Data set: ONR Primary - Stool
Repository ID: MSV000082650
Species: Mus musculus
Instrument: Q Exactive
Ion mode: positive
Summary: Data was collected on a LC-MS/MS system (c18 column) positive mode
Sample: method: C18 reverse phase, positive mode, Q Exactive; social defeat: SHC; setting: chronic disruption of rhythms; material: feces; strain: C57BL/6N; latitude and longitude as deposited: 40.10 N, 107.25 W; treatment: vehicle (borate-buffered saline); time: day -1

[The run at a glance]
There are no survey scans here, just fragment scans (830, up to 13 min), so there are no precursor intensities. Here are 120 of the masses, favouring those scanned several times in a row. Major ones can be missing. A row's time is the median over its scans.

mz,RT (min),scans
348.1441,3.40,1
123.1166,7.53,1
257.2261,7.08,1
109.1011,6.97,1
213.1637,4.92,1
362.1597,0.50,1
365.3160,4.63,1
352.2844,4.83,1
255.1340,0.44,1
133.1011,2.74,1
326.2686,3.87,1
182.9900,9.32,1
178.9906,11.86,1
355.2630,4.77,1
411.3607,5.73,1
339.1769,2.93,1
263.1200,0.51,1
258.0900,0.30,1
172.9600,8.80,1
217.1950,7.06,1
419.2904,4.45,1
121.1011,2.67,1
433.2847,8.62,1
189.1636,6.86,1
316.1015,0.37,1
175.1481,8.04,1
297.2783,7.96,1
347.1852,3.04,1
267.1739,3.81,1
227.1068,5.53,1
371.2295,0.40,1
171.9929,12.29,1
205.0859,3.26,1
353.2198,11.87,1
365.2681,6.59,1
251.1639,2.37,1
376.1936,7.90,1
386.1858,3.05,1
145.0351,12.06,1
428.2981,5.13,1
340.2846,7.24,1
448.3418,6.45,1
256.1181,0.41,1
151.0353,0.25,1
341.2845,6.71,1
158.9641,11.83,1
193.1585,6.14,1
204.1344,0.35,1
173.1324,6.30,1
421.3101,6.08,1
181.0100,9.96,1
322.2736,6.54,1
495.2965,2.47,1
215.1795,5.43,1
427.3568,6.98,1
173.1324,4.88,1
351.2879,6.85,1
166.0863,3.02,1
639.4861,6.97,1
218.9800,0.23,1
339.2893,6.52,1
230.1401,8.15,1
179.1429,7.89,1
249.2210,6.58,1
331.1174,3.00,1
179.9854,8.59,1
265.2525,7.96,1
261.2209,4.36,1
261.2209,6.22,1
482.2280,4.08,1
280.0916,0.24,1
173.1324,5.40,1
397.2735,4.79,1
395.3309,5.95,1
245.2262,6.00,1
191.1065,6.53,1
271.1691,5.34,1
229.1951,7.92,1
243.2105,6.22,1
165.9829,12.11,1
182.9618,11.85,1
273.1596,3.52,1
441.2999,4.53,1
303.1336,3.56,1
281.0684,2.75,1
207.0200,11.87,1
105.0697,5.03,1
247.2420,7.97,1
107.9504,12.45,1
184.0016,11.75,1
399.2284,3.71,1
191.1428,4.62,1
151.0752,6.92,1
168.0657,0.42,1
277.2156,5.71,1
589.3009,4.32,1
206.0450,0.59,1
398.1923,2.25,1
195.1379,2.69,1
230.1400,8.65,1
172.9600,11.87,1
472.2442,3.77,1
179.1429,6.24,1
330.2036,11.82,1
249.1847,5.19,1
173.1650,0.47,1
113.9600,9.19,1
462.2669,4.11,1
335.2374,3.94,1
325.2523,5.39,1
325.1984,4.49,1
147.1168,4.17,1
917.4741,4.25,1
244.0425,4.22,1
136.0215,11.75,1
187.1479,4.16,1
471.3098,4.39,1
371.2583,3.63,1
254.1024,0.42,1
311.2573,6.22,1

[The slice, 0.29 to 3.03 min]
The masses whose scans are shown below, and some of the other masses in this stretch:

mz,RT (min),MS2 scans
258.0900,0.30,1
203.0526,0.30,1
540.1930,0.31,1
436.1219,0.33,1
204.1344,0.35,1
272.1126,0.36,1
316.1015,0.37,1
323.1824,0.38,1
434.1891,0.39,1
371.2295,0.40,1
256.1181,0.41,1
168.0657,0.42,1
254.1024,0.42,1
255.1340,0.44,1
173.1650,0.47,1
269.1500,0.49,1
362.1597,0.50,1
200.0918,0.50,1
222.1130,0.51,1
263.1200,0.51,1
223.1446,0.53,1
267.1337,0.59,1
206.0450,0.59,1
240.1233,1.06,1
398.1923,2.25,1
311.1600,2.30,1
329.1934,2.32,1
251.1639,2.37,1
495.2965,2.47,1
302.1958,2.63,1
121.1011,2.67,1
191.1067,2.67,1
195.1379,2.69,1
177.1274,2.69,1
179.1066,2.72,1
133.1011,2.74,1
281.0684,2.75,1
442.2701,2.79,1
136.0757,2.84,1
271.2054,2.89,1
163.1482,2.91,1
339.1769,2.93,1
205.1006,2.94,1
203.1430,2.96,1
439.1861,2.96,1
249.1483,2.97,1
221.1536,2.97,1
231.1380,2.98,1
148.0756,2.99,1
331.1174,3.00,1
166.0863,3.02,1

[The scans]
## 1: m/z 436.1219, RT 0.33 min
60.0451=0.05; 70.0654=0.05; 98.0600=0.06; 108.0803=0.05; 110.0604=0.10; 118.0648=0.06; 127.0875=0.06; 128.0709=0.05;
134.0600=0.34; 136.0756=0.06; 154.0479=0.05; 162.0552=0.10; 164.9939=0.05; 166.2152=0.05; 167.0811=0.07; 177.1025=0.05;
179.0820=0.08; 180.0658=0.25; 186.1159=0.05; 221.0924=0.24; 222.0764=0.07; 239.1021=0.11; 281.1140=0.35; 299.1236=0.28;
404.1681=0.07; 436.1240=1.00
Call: Low-mass fragments fit 136.0756 C8H10NO+, 128.0709 C6H10NO2+, 118.0648 C8H8N+, 110.0604 C6H8NO+, 108.0803 C7H10N+, 98.0600 C5H8NO+, 70.0654 C4H8N+. Often a marker: 136.0756 (tyrosine immonium), 70.0654 (proline immonium); isomers are possible. No confident formula. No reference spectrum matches.

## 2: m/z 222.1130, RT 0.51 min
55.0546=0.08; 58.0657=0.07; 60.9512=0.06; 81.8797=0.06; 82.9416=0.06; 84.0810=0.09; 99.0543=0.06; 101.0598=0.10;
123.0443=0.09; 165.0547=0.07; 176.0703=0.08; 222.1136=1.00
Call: Ion formula probably C12H16NO3+. A better scan would help confirm this.
Possible structures for C12H15NO3 [M+H]+ (probability): Carbofuran, CNC(=O)Oc1cccc2c1OC(C)(C)C2, p=0.33 | not listed, p=0.67
Fragment ions: 222.1136 = C12H16NO3+ (precursor) | 176.0703 = C10H10NO2+ (C2H6O lost) | 165.0547 = C9H9O3+ (C3H7N lost) | 123.0443 = C7H7O2+ (C5H9NO lost) | 101.0598 = C5H9O2+ | 84.0810 = C5H10N+ | 58.0657 = C3H8N+ | 55.0546 = C4H7+

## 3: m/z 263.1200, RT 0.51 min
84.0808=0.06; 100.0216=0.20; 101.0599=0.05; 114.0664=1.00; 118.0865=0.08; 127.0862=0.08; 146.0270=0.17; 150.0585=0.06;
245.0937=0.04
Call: Low-mass fragments fit 118.0865 C5H12NO2+, 84.0808 C5H10N+. No confident formula. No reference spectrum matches.

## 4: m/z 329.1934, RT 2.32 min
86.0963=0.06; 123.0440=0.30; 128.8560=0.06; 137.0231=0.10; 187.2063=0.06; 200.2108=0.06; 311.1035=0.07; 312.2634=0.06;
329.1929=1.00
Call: Low-mass fragments fit 123.0440 C7H7O2+, 86.0963 C5H12N+. Often a marker: 86.0963 (leucine or isoleucine immonium); isomers are possible. No confident formula. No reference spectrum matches.

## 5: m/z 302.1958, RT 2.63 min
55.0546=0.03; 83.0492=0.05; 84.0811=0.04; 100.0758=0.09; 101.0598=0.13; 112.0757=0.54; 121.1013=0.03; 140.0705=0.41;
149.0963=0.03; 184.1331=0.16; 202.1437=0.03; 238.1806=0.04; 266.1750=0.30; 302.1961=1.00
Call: Ion C15H28NO5+, likely [M+H]+ of C15H27NO5; structure open. Class: Fatty Acyls.
Fragment ions: 302.1961 = C15H28NO5+ (precursor) | 266.1750 = C15H24NO3+ (2 H2O lost) | 238.1806 = C14H24NO2+ (CH2O2 + H2O lost) | 202.1437 = C10H20NO3+ | 184.1331 = C10H18NO2+ | 149.0963 = C10H13O+ | 140.0705 = C7H10NO2+ | 121.1013 = C9H13+ | 112.0757 = C6H10NO+ | 101.0598 = C5H9O2+ | 100.0758 = C5H10NO+ | 84.0811 = C5H10N+ | 83.0492 = C5H7O+ | 55.0546 = C4H7+

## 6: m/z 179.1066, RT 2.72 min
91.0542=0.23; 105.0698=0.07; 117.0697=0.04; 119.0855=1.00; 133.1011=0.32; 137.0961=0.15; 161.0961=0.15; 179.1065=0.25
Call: Composition C11H15O2+; not identified further.
Fragment ions: 179.1065 = C11H15O2+ (precursor) | 161.0961 = C11H13O+ (H2O lost) | 137.0961 = C9H13O+ (C2H2O lost) | 133.1011 = C10H13+ (CH2O2 lost) | 119.0855 = C9H11+ (C2H4O2 lost) | 117.0697 = C9H9+ (C2H6O2 lost) | 105.0698 = C8H9+ (C3H6O2 lost) | 91.0542 = C7H7+ (C4H8O2 lost)

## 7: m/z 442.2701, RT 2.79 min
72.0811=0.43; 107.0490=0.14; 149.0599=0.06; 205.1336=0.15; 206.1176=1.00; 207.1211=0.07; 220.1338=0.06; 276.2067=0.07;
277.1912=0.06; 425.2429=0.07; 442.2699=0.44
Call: Ion C25H36N3O4+, likely [M+H]+ of C25H35N3O4; structure open. Class: Phenols.
Possible structures for C25H35N3O4 [M+H]+ (probability): NCCCCN(CCCNC(=O)CCc1ccc(O)cc1)C(=O)CCc1ccc(O)cc1 (in silico), p=0.17 | O=C(CCc1ccc(O)cc1)NCCCCNCCCNC(=O)CCc1ccc(O)cc1 (in silico), p=0.03 | not listed, p=0.80
Fragment ions: 442.2699 = C25H36N3O4+ (precursor) | 425.2429 = C25H33N2O4+ (NH3 lost) | 277.1912 = C16H25N2O2+ | 276.2067 = C16H26N3O+ | 220.1338 = C13H18NO2+ | 206.1176 = C12H16NO2+ | 205.1336 = C12H17N2O+ | 149.0599 = C9H9O2+ | 107.0490 = C7H7O+ | 72.0811 = C4H10N+

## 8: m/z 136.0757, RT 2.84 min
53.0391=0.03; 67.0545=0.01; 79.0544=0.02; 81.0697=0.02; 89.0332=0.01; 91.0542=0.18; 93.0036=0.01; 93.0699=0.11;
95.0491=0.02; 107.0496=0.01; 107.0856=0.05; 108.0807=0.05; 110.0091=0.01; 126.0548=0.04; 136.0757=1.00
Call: Composition C8H10NO+; not identified further.
Fragment ions: 136.0757 = C8H10NO+ (precursor) | 108.0807 = C7H10N+ (CO lost) | 107.0496 = C7H7O+ (CH3N lost) | 95.0491 = C6H7O+ (C2H3N lost) | 93.0699 = C7H9+ (HNCO lost) | 91.0542 = C7H7+ (CH3NO lost) | 81.0697 = C6H9+ (C2HNO lost) | 79.0544 = C6H7+ (C2H3NO lost) | 67.0545 = C5H7+ (C3H3NO lost) | 53.0391 = C4H5+ (C4H5NO lost)

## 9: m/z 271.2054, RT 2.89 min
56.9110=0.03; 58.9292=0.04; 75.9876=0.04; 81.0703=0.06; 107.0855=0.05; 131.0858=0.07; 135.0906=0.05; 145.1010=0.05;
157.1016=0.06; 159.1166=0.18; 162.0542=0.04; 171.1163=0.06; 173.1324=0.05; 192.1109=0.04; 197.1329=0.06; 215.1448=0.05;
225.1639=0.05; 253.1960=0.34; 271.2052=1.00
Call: Composition C19H27O+; not identified further. Class: Steroids and steroid derivatives.
Fragment ions: 271.2052 = C19H27O+ (precursor) | 253.1960 = C19H25+ (H2O lost) | 225.1639 = C17H21+ (C2H6O lost) | 197.1329 = C15H17+ (C4H10O lost) | 173.1324 = C13H17+ (C6H10O lost) | 171.1163 = C13H15+ | 159.1166 = C12H15+ | 157.1016 = C12H13+ | 145.1010 = C11H13+ | 131.0858 = C10H11+ | 107.0855 = C8H11+ | 81.0703 = C6H9+

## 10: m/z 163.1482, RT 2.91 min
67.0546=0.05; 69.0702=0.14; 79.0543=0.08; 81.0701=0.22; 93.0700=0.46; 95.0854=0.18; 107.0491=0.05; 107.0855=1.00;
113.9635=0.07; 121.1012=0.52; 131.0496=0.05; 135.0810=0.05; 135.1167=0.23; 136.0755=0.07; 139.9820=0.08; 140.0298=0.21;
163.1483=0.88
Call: Composition C12H19+; not identified further.
Fragment ions: 163.1483 = C12H19+ (precursor) | 135.1167 = C10H15+ (C2H4 lost) | 121.1012 = C9H13+ (C3H6 lost) | 107.0855 = C8H11+ (C4H8 lost) | 95.0854 = C7H11+ (C5H8 lost) | 93.0700 = C7H9+ (C5H10 lost) | 81.0701 = C6H9+ (C6H10 lost) | 79.0543 = C6H7+ (C6H12 lost) | 69.0702 = C5H9+ (C7H10 lost) | 67.0546 = C5H7+ (C7H12 lost)

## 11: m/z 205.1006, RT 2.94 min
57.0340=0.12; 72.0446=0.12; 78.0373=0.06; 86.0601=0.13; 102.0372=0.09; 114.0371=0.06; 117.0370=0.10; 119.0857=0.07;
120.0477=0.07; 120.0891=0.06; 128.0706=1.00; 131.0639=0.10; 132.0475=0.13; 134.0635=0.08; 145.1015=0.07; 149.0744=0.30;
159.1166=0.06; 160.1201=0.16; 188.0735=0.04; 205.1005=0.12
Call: Ion C8H17N2O2S+, likely [M+H]+ of C8H16N2O2S; structure open. Class: Carboxylic acids and derivatives.
Possible structures for C8H16N2O2S [M+H]+ (probability): CCC(=O)NCCC(=O)NCCS (in silico), p=0.15 | not listed, p=0.85
Fragment ions: 205.1005 = C8H17N2O2S+ (precursor) | 188.0735 = C8H14NO2S+ (NH3 lost) | 149.0744 = C5H13N2OS+ (C3H4O lost) | 134.0635 = C5H12NOS+ (C3H5NO lost) | 132.0475 = C5H10NOS+ (C3H7NO lost) | 131.0639 = C5H11N2S+ (C3H6O2 lost) | 128.0706 = C6H10NO2+ (C2H7NS lost) | 120.0477 = C4H10NOS+ (C4H7NO lost) | 117.0370 = C5H9OS+ (C3H8N2O lost) | 114.0371 = C5H8NS+ (C3H9NO2 lost) | 102.0372 = C4H8NS+ | 86.0601 = C4H8NO+ | 78.0373 = C2H8NS+ | 72.0446 = C3H6NO+ | 57.0340 = C3H5O+

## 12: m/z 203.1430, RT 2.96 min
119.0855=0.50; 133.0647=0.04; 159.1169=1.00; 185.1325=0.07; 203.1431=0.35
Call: Composition C14H19O+; not identified further. May be an in-source fragment.
Fragment ions: 203.1431 = C14H19O+ (precursor) | 185.1325 = C14H17+ (H2O lost) | 159.1169 = C12H15+ (C2H4O lost) | 133.0647 = C9H9O+ (C5H10 lost) | 119.0855 = C9H11+ (C5H8O lost)

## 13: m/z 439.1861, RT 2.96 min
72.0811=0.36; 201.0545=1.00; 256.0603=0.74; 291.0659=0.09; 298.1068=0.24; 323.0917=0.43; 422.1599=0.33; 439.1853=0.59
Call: Ion formula probably C24H27N2O6+.
Fragment ions: 439.1853 = C24H27N2O6+ (precursor) | 422.1599 = C24H24NO6+ (NH3 lost) | 323.0917 = C19H15O5+ | 298.1068 = C17H16NO4+ | 291.0659 = C18H11O4+ | 256.0603 = C14H10NO4+ | 201.0545 = C12H9O3+ | 72.0811 = C4H10N+

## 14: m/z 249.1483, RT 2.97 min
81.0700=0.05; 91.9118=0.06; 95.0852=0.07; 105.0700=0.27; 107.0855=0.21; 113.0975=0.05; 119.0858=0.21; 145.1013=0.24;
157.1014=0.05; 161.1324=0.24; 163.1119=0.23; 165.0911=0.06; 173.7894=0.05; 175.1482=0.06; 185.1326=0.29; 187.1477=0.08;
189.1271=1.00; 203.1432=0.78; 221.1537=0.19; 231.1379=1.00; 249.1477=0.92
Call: Composition C15H21O3+; not identified further. Class: Prenol lipids.
Fragment ions: 249.1477 = C15H21O3+ (precursor) | 231.1379 = C15H19O2+ (H2O lost) | 221.1537 = C14H21O2+ (CO lost) | 203.1432 = C14H19O+ (CH2O2 lost) | 189.1271 = C13H17O+ (C2H4O2 lost) | 187.1477 = C14H19+ (CH2O3 lost) | 185.1326 = C14H17+ (CH2O2 + H2O lost) | 175.1482 = C13H19+ (C2H2O3 lost) | 165.0911 = C10H13O2+ (C5H8O lost) | 163.1119 = C11H15O+ (C4H6O2 lost) | 161.1324 = C12H17+ (C3H4O3 lost) | 157.1014 = C12H13+ (C3H8O3 lost) | 145.1013 = C11H13+ | 119.0858 = C9H11+ | 107.0855 = C8H11+ | 105.0700 = C8H9+ | 95.0852 = C7H11+ | 81.0700 = C6H9+

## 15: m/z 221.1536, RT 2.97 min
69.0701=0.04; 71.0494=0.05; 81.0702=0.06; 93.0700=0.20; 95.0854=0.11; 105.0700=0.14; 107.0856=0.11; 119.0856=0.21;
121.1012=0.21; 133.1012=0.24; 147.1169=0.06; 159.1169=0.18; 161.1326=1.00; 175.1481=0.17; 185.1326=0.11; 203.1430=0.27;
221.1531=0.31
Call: Composition C14H21O2+; not identified further.
Fragment ions: 221.1531 = C14H21O2+ (precursor) | 203.1430 = C14H19O+ (H2O lost) | 185.1326 = C14H17+ (2 H2O lost) | 175.1481 = C13H19+ (CH2O2 lost) | 161.1326 = C12H17+ (C2H4O2 lost) | 159.1169 = C12H15+ (C2H6O2 lost) | 147.1169 = C11H15+ (C3H6O2 lost) | 133.1012 = C10H13+ (C4H8O2 lost) | 121.1012 = C9H13+ | 119.0856 = C9H11+ | 107.0856 = C8H11+ | 105.0700 = C8H9+ | 95.0854 = C7H11+ | 93.0700 = C7H9+ | 81.0702 = C6H9+ | 71.0494 = C4H7O+ | 69.0701 = C5H9+

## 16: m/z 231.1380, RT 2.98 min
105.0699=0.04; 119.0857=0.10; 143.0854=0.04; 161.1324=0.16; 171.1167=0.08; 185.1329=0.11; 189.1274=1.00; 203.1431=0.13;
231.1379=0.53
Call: Composition C15H19O2+; not identified further.
Fragment ions: 231.1379 = C15H19O2+ (precursor) | 203.1431 = C14H19O+ (CO lost) | 189.1274 = C13H17O+ (C2H2O lost) | 185.1329 = C14H17+ (CH2O2 lost) | 171.1167 = C13H15+ (C2H4O2 lost) | 161.1324 = C12H17+ (C3H2O2 lost) | 143.0854 = C11H11+ (C4H8O2 lost) | 119.0857 = C9H11+ | 105.0699 = C8H9+

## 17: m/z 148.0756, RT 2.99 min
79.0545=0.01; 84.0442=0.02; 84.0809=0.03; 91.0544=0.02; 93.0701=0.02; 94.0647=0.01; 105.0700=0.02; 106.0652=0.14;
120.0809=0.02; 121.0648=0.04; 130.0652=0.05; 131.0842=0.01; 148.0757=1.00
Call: Ion C9H10NO+, likely [M+H]+ of C9H9NO; structure open.
Possible structures for C9H9NO [M+H]+ (probability): O=C1CCc2ccccc2N1, p=0.35 | 5-amino-2,3-dihydroinden-1-one, Nc1ccc2c(c1)CCC2=O, p=0.05 | 3-acetylcyclohexa-1,3-diene-1-carbonitrile, CC(=O)C1=CCCC(C#N)=C1, p=0.03 | not listed, p=0.57
Fragment ions: 148.0757 = C9H10NO+ (precursor) | 130.0652 = C9H8N+ (H2O lost) | 121.0648 = C8H9O+ (HCN lost) | 120.0809 = C8H10N+ (CO lost) | 106.0652 = C7H8N+ (C2H2O lost) | 105.0700 = C8H9+ (HNCO lost) | 94.0647 = C6H8N+ (C3H2O lost) | 93.0701 = C7H9+ (C2HNO lost) | 91.0544 = C7H7+ (C2H3NO lost) | 84.0442 = C4H6NO+ (C5H4 lost) | 79.0545 = C6H7+ (C3H3NO lost)

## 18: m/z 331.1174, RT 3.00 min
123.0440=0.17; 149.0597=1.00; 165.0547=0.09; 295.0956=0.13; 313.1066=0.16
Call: Ion C18H19O6+, likely [M+H]+ of C18H18O6; structure open. Class: Furanoid lignans.
Possible structures for C18H18O6 [M+H]+ (probability): 3,4-bis[(3,4-dihydroxyphenyl)methyl]oxolan-2-one, O=C1OCC(Cc2ccc(O)c(O)c2)C1Cc1ccc(O)c(O)c1, p=0.13 | O=C1OCC(Cc2cc(O)cc(O)c2)C1Cc1cc(O)cc(O)c1 (in silico), p=0.06 | not listed, p=0.81
Fragment ions: 313.1066 = C18H17O5+ (H2O lost) | 295.0956 = C18H15O4+ (2 H2O lost) | 165.0547 = C9H9O3+ | 149.0597 = C9H9O2+ | 123.0440 = C7H7O2+

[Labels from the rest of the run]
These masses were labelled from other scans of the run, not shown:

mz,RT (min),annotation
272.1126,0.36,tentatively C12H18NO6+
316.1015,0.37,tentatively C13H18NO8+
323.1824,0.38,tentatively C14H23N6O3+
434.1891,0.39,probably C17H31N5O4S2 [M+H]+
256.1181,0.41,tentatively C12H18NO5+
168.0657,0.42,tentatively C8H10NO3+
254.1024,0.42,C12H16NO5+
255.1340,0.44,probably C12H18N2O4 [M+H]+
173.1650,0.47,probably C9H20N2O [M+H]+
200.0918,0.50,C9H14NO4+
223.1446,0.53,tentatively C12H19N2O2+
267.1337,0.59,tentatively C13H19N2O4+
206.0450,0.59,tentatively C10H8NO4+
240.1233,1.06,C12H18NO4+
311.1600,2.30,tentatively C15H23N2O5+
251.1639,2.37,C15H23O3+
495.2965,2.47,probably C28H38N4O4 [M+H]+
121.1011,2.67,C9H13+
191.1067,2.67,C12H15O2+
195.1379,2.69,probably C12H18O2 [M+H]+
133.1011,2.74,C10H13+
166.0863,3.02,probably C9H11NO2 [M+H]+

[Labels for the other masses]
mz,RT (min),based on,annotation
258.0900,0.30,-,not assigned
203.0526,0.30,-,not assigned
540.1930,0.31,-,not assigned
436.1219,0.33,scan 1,not assigned
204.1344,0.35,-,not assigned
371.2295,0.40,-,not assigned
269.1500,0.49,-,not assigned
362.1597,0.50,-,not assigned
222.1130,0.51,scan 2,tentatively C12H16NO3+
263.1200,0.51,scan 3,not assigned
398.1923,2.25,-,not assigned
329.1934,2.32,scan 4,not assigned
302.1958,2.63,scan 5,probably C15H27NO5 [M+H]+
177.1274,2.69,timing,probably [M+H-H2O]+ of the molecule that gives 195.1379 (C12H18O2)
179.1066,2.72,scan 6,C11H15O2+
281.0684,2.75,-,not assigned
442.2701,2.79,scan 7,probably C25H35N3O4 [M+H]+
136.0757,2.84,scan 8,C8H10NO+
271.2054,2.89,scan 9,C19H27O+
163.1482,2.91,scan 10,C12H19+
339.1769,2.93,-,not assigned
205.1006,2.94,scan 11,probably C8H16N2O2S [M+H]+
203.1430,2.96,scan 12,C14H19O+
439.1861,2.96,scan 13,tentatively C24H27N2O6+
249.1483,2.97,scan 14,C15H21O3+
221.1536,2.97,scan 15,C14H21O2+
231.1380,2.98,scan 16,C15H19O2+
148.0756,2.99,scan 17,probably C9H9NO [M+H]+
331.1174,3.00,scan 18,probably C18H18O6 [M+H]+

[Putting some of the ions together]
- At 2.69 min, 2 masses probably come from one molecule, C12H18O2: 195.1379 [M+H]+ and 177.1274 [M+H-H2O]+.